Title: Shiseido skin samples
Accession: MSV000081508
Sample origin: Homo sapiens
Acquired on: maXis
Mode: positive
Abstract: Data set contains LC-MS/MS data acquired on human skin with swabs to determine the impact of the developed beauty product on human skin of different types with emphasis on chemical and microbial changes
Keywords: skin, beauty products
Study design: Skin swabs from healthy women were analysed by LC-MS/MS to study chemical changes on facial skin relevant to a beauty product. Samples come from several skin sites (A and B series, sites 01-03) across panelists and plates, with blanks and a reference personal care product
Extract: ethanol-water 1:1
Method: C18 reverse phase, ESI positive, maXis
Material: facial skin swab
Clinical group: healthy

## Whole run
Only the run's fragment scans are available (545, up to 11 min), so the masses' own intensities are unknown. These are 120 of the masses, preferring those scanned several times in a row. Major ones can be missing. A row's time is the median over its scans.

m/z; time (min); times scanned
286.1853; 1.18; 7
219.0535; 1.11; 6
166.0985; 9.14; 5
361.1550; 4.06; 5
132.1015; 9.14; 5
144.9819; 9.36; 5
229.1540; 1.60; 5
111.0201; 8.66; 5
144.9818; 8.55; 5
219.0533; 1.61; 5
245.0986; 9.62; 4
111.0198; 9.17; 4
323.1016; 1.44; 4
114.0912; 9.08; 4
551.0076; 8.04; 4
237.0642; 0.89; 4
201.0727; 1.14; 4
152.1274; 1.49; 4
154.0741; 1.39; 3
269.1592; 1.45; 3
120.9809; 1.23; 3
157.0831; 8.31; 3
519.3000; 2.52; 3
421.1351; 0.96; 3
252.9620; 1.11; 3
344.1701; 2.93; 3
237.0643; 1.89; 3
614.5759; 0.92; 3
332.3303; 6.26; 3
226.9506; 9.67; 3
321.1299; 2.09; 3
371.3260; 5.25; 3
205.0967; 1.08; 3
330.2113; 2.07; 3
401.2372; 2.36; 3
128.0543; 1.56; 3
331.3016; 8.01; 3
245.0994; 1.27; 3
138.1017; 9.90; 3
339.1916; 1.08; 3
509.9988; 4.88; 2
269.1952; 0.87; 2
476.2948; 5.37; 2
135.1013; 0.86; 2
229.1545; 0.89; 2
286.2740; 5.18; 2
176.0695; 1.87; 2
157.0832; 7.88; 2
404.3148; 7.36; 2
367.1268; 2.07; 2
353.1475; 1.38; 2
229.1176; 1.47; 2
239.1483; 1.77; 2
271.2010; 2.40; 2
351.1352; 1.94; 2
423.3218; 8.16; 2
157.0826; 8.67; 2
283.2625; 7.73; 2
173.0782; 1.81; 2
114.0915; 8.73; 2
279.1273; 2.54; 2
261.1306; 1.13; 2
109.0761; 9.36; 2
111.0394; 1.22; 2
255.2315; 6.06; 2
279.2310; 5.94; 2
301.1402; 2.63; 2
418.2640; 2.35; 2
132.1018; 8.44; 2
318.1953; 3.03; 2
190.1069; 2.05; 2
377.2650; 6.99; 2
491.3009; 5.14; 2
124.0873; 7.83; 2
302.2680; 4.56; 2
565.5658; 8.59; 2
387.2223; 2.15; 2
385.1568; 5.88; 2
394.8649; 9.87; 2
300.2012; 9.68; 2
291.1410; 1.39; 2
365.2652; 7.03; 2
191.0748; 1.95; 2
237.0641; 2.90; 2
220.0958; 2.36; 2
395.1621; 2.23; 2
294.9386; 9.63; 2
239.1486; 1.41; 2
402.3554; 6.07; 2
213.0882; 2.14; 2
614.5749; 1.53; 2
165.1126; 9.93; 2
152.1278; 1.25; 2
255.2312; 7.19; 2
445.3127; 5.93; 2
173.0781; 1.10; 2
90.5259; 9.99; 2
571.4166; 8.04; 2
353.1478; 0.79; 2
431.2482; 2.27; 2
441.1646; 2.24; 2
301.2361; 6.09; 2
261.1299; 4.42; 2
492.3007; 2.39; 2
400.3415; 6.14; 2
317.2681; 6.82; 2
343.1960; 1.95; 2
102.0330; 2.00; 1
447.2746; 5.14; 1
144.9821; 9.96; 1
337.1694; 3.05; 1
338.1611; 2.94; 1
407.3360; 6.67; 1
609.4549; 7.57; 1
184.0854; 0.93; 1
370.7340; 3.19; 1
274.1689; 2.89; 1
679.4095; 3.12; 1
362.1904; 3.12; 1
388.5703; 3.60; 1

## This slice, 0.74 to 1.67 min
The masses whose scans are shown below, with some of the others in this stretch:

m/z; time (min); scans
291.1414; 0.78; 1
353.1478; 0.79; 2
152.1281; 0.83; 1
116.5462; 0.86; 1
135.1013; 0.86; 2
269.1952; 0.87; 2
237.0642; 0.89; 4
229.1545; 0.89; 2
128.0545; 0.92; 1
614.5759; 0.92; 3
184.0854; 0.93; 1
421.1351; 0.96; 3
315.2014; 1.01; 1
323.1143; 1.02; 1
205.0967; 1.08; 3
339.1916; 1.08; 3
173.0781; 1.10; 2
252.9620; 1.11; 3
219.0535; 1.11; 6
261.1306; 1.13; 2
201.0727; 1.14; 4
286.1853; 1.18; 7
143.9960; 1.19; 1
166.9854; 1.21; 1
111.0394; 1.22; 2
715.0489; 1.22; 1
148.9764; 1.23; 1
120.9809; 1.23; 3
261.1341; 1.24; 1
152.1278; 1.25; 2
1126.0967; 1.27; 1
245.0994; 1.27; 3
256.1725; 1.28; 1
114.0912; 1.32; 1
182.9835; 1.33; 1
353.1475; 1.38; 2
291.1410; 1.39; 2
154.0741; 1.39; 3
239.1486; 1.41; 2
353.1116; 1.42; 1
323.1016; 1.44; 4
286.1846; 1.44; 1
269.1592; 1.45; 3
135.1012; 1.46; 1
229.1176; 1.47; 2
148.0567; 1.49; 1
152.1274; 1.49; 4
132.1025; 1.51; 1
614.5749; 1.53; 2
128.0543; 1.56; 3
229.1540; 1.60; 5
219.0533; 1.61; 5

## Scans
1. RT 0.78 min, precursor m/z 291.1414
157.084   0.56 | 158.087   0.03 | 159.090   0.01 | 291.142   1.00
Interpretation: Ion formula probably C11H24NaO7+. This ion alone may not settle the call.
Peak assignments:
- 291.142: precursor
- 157.084: C6H14NaO3+

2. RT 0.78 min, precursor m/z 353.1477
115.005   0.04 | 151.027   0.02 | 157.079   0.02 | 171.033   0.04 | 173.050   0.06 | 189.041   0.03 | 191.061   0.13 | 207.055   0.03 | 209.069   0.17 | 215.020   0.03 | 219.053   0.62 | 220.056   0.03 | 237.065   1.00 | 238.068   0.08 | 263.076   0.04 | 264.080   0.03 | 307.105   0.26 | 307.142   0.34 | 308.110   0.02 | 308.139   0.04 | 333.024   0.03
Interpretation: Ion formula probably C20H21N2O4+.
Peak assignments:
- 307.142: C19H19N2O2+ (loss of CH2O2)
- 307.105: C18H15N2O3+ (loss of C2H6O)
- 237.065: C14H9N2O2+
- 209.069: C13H9N2O+
- 191.061: C13H7N2+

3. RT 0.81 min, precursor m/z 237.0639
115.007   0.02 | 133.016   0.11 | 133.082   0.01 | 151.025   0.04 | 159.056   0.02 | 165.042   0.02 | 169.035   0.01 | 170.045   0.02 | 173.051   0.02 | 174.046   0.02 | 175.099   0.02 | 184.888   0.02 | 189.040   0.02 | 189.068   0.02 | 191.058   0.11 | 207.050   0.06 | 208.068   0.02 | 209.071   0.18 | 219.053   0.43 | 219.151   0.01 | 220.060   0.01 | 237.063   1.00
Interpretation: Reads as metal adduct ion.

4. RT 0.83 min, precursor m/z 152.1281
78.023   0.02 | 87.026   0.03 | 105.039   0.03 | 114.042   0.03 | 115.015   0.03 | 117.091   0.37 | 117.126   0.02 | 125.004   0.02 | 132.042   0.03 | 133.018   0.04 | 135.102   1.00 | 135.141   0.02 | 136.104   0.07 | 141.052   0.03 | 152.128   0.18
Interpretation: Ion C6H18NO3+, likely [M+NH4]+ of C6H14O3; structure open. Class: Organooxygen compounds.
Peak assignments:
- 152.128: precursor
- 135.102: C6H15O3+ (loss of NH3)
- 117.091: C6H13O2+ (loss of H2O + NH3)
Candidates for C6H14O3 [M+NH4]+, with the chance of each:
- 1,1'-oxydi-2-propanol, CC(O)COCC(C)O: 17%
- poly(propylene glycol) macromolecule, CC(O)COC(C)CO: 12%
- 3-(3-hydroxypropoxy)propan-1-ol, OCCCOCCCO: 7%
- not listed: 64%

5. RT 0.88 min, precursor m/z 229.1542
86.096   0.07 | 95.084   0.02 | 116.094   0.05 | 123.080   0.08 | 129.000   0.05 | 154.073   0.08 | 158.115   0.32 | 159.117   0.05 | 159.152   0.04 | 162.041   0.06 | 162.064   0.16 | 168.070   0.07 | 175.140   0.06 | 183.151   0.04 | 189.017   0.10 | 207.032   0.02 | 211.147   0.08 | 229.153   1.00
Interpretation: Ion formula probably C11H21N2O3+.

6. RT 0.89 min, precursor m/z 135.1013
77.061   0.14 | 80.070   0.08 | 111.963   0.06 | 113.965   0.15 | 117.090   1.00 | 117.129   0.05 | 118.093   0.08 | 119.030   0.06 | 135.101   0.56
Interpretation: Elutes with scan 4, and the two masses fit one molecule, C6H14O3, as [M+NH4]+ there and [M+H]+ here. So this ion is probably C6H15O3+.
Peak assignments:
- 135.101: precursor
- 117.090: C6H13O2+ (loss of H2O)
- 77.061: C3H9O2+ (loss of C3H6O)

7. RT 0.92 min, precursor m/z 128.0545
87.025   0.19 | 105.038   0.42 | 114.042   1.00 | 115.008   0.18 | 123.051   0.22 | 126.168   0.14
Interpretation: Ion formula probably C6H10NS+. A better scan would help confirm this. Some main peaks are unassigned, so the spectrum may be mixed.

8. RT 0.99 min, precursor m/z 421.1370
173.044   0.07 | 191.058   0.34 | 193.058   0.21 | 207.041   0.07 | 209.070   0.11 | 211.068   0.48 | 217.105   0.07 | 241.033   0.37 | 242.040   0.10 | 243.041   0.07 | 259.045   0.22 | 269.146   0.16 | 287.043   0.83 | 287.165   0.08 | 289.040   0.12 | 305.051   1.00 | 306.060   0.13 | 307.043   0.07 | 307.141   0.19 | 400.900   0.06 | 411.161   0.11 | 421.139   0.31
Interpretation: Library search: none. Ranked ion formulas (unconfirmed): C18H21N4O8+, score 0.13.

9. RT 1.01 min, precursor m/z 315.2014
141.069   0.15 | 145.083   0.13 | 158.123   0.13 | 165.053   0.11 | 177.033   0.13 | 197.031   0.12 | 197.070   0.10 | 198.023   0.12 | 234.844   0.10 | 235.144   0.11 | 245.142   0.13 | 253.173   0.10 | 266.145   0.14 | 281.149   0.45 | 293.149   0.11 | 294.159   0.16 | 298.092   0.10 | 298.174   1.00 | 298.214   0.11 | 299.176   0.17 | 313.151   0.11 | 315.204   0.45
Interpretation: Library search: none. Ranked ion formulas (unconfirmed): C14H27N4O4+, score 0.39. Precursor loses NH3 to 298.174.

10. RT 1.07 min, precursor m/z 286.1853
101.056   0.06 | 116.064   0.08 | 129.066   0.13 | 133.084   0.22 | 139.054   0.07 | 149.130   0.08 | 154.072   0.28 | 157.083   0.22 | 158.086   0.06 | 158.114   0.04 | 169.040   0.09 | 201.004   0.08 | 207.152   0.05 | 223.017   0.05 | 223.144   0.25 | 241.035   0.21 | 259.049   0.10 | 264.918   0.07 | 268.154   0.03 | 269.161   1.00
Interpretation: Composition C11H28NO7+; not identified further. A better scan would help confirm this.
Peak assignments:
- 269.161: C11H25O7+ (loss of NH3)
- 154.072: C4H12NO5+
- 133.084: C6H13O3+

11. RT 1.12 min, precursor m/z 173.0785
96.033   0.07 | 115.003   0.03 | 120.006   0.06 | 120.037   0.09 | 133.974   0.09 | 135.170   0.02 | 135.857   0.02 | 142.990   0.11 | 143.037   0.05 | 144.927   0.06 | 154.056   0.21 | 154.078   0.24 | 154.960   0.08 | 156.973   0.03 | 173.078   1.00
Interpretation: Ion formula probably C6H14NaO4+. This ion alone may not settle the call.

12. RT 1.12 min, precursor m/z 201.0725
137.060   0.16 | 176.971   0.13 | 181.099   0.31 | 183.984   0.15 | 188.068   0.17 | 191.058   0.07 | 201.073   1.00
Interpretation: Reads as inorganic or metal-containing ion. A better scan would help confirm this.

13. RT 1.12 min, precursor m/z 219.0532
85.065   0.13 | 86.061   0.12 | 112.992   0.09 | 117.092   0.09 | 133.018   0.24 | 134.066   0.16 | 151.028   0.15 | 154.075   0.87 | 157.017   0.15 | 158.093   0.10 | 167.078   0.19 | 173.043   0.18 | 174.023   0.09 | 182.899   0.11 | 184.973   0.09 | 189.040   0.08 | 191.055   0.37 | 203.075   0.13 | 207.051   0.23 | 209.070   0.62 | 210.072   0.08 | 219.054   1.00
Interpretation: Probably not a sample metabolite as such: calcium adduct ion, CaC7H15O5+. A better scan would help confirm this.

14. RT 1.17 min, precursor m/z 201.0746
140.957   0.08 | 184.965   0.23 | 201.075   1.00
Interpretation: Reads as inorganic or metal-containing ion. A better scan would help confirm this.

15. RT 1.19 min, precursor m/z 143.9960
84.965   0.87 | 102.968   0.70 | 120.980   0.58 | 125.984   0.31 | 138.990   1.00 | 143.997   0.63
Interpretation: Reads as inorganic or metal-containing ion.

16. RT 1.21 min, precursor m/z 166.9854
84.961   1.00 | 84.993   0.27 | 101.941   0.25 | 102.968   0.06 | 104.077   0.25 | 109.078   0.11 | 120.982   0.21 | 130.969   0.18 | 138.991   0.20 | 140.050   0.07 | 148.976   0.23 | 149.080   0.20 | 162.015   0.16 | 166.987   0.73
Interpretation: Reads as inorganic or metal-containing ion. A better scan would help confirm this.

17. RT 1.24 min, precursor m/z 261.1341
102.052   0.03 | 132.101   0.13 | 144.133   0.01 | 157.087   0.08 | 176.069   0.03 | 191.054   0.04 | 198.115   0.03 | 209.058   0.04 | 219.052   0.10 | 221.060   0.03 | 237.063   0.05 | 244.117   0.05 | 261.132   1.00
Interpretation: Ion formula probably C10H22NaO6+. This ion alone may not settle the call.

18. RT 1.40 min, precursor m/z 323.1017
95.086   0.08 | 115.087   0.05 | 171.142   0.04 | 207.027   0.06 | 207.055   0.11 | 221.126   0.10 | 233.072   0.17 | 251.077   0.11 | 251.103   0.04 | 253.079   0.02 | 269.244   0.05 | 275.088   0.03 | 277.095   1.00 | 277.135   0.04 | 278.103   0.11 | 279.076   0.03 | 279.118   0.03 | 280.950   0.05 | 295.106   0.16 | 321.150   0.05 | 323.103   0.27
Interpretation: Ion formula probably C18H15N2O4+. A better scan would help confirm this.
Peak assignments:
- 323.103: precursor
- 295.106: C17H15N2O3+ (loss of CO)
- 277.095: C17H13N2O2+ (loss of CH2O2)
- 233.072: C15H9N2O+ (loss of C3H6O3)
- 207.055: C13H7N2O+
Candidates for C18H14N2O4 [M+H]+, with the chance of each:
- CC(C(=O)O)N1C(=O)c2ccccc2N2C(=O)c3ccccc3C21 (in silico): 12%
- not listed: 88%

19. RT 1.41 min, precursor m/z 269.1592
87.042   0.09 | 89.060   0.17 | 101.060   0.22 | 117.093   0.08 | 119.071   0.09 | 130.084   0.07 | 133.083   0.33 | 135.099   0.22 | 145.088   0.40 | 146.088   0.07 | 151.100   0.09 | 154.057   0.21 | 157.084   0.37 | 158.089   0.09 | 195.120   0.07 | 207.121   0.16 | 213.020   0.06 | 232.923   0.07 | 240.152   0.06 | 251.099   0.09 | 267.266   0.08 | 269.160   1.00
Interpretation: Composition C11H25O7+; not identified further. A better scan would help confirm this.

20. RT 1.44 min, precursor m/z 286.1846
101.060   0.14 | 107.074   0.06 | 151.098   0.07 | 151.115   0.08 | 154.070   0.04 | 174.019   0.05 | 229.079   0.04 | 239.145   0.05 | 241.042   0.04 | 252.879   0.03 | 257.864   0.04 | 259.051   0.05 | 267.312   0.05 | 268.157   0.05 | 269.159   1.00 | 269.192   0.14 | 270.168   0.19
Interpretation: Ion C11H28NO7+, likely [M+NH4]+ of C11H24O7; structure open. A better scan would help confirm this.
Peak assignments:
- 269.159: C11H25O7+ (loss of NH3)
- 154.070: C4H12NO5+
- 151.098: C6H15O4+
- 101.060: C5H9O2+
Candidates for C11H24O7 [M+NH4]+, with the chance of each:
- 1,3-bis[2-(2-hydroxyethoxy)ethoxy]propan-2-ol, OCCOCCOCC(O)COCCOCCO: 24%
- OCCOCC(CO)(COCCO)COCCO: 9%
- COCC(O)COCC(O)COCC(O)COC: 4%
- COCC(CO)(CO)COCC(CO)(CO)CO: 4%
- OCCOCCOCCOCC(CO)(CO)CO: 3%
- not listed: 56%

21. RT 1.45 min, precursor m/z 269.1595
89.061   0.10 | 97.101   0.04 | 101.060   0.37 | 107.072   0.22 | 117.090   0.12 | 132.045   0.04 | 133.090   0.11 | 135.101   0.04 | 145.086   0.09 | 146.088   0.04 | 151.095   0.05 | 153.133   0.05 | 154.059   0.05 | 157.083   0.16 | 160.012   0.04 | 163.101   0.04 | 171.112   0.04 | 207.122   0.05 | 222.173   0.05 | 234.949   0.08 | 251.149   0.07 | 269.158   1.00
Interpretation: Comes out with scan 20, and together they fit one molecule, C11H24O7, as [M+NH4]+ there and [M+H]+ here. The ion is then C11H25O7+.
Peak assignments:
- 269.158: precursor
- 251.149: C11H23O6+ (loss of H2O)
- 207.122: C9H19O5+ (loss of C2H6O2)
- 151.095: C6H15O4+
- 145.086: C7H13O3+
- 135.101: C6H15O3+
- 117.090: C6H13O2+
- 101.060: C5H9O2+
- 97.101: C7H13+
- 89.061: C4H9O2+
Candidates for C11H24O7 [M+H]+, with the chance of each:
- 1,3-bis[2-(2-hydroxyethoxy)ethoxy]propan-2-ol, OCCOCCOCC(O)COCCOCCO: 11%
- OCCOCCOCCOCC(O)COCCO (in silico): 6%
- not listed: 83%

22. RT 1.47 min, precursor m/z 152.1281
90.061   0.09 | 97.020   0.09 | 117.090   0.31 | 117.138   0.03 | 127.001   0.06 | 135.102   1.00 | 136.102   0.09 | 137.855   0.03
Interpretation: Ion C6H18NO3+, likely [M+NH4]+ of C6H14O3; structure open. A better scan would help confirm this.
Peak assignments:
- 135.102: C6H15O3+ (loss of NH3)
- 117.090: C6H13O2+ (loss of H2O + NH3)
Candidates for C6H14O3 [M+NH4]+, with the chance of each:
- 2-(2-Ethoxyethoxy)ethanol, CCOCCOCCO: 25%
- 1,1'-oxydi-2-propanol, CC(O)COCC(C)O: 5%
- 3-(3-hydroxypropoxy)propan-1-ol, OCCCOCCCO: 4%
- not listed: 66%

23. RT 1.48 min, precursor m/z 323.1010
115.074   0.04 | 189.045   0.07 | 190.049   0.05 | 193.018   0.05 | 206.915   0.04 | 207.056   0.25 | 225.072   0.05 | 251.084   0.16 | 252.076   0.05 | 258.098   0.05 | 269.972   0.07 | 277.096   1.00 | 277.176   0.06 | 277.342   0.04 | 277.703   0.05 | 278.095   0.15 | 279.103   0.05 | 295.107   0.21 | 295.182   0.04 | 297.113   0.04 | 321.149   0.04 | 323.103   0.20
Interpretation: Ion formula probably C18H15N2O4+. A better scan would help confirm this.
Peak assignments:
- 323.103: precursor
- 295.107: C17H15N2O3+ (loss of CO)
- 277.096: C17H13N2O2+ (loss of CH2O2)
- 251.084: C15H11N2O2+ (loss of C3H4O2)
- 207.056: C13H7N2O+
- 190.049: C10H8NO3+

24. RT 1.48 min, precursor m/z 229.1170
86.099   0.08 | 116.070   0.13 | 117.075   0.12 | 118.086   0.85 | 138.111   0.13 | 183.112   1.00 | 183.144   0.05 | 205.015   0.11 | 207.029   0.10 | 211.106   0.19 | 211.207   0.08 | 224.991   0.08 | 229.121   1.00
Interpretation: Ion C10H17N2O4+, likely [M+H]+ of C10H16N2O4; structure open.
Peak assignments:
- 229.121: precursor
- 211.106: C10H15N2O3+ (loss of H2O)
- 183.112: C9H15N2O2+ (loss of CH2O2)
- 118.086: C5H12NO2+
- 116.070: C5H10NO2+
Candidates for C10H16N2O4 [M+H]+, with the chance of each:
- Pyroglutamylvaline, CC(C)C(NC(=O)C1CCC(=O)N1)C(=O)O: 26%
- not listed: 74%

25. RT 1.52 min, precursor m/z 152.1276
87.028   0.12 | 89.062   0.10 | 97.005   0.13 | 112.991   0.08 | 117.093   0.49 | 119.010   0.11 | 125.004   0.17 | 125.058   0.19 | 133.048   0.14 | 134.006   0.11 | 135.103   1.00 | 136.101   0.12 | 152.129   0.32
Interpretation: Ion C6H18NO3+, likely [M+NH4]+ of C6H14O3; structure open. A better scan would help confirm this.
Peak assignments:
- 152.129: precursor
- 135.103: C6H15O3+ (loss of NH3)
- 117.093: C6H13O2+ (loss of H2O + NH3)
- 89.062: C4H9O2+
Candidates for C6H14O3 [M+NH4]+, with the chance of each:
- 1,1'-oxydi-2-propanol, CC(O)COCC(C)O: 12%
- 2-(2-Ethoxyethoxy)ethanol, CCOCCOCCO: 9%
- not listed: 79%

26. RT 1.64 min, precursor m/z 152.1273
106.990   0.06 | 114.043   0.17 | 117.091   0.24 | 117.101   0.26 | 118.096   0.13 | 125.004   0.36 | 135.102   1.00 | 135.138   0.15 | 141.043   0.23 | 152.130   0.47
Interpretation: Ion formula probably C6H18NO3+. A better scan would help confirm this.

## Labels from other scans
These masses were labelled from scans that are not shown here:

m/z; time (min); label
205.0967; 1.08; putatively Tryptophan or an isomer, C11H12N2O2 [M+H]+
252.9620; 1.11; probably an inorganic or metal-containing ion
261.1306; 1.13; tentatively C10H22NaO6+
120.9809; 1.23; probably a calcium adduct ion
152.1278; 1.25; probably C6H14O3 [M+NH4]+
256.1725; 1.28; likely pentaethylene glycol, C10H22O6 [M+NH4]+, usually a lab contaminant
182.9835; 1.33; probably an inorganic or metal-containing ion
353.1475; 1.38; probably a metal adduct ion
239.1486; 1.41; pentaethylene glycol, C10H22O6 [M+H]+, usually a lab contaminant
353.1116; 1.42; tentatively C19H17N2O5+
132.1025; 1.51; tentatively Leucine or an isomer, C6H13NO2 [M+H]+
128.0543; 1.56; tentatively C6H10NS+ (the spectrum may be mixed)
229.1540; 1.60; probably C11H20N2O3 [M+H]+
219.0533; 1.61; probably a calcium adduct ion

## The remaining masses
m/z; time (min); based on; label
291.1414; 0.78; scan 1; tentatively C11H24NaO7+
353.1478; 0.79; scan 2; tentatively C20H21N2O4+
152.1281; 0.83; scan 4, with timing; probably [M+NH4]+ of the molecule that gives 135.1013 (C6H14O3)
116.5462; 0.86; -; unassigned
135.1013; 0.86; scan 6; probably C6H14O3 [M+H]+
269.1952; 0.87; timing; probably [2M+H]+ of the molecule that gives 135.1013 (C6H14O3)
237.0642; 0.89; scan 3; probably a metal adduct ion
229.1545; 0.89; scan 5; tentatively C11H21N2O3+
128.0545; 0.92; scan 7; tentatively C6H10NS+ (the spectrum may be mixed)
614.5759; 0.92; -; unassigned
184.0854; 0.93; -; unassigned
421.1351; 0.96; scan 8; unassigned
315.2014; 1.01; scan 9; unassigned
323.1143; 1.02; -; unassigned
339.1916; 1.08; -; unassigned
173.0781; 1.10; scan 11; tentatively C6H14NaO4+
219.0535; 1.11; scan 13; probably a calcium adduct ion
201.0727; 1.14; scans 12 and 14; probably an inorganic or metal-containing ion
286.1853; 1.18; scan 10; probably C11H28NO7+
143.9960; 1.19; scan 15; probably an inorganic or metal-containing ion
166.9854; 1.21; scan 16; probably an inorganic or metal-containing ion
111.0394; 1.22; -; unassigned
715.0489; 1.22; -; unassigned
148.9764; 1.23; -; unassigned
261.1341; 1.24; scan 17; tentatively C10H22NaO6+
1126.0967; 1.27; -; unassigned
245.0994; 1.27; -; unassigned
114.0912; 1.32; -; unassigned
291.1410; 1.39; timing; probably [M+Na]+ of the molecule that gives 269.1592 (C11H24O7)
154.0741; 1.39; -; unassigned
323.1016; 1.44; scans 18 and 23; tentatively C18H15N2O4+
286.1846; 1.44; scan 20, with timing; probably [M+NH4]+ of the molecule that gives 269.1592 (C11H24O7)
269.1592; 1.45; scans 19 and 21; probably C11H24O7 [M+H]+
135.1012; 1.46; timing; probably [M+H]+ of the molecule that gives 152.1274 (C6H14O3)
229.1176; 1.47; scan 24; probably C10H16N2O4 [M+H]+
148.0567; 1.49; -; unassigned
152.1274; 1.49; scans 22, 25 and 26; probably C6H14O3 [M+NH4]+
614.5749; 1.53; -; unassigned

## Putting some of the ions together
- At 0.86 min, 3 masses probably come from one molecule, C6H14O3: 135.1013 [M+H]+, 152.1281 [M+NH4]+ and 269.1952 [2M+H]+.
- At 1.45 min, 3 masses probably come from one molecule, C11H24O7: 269.1592 [M+H]+, 291.1410 [M+Na]+ and 286.1846 [M+NH4]+.
- At 1.49 min, 2 masses probably come from one molecule, C6H14O3: 152.1274 [M+NH4]+ and 135.1012 [M+H]+.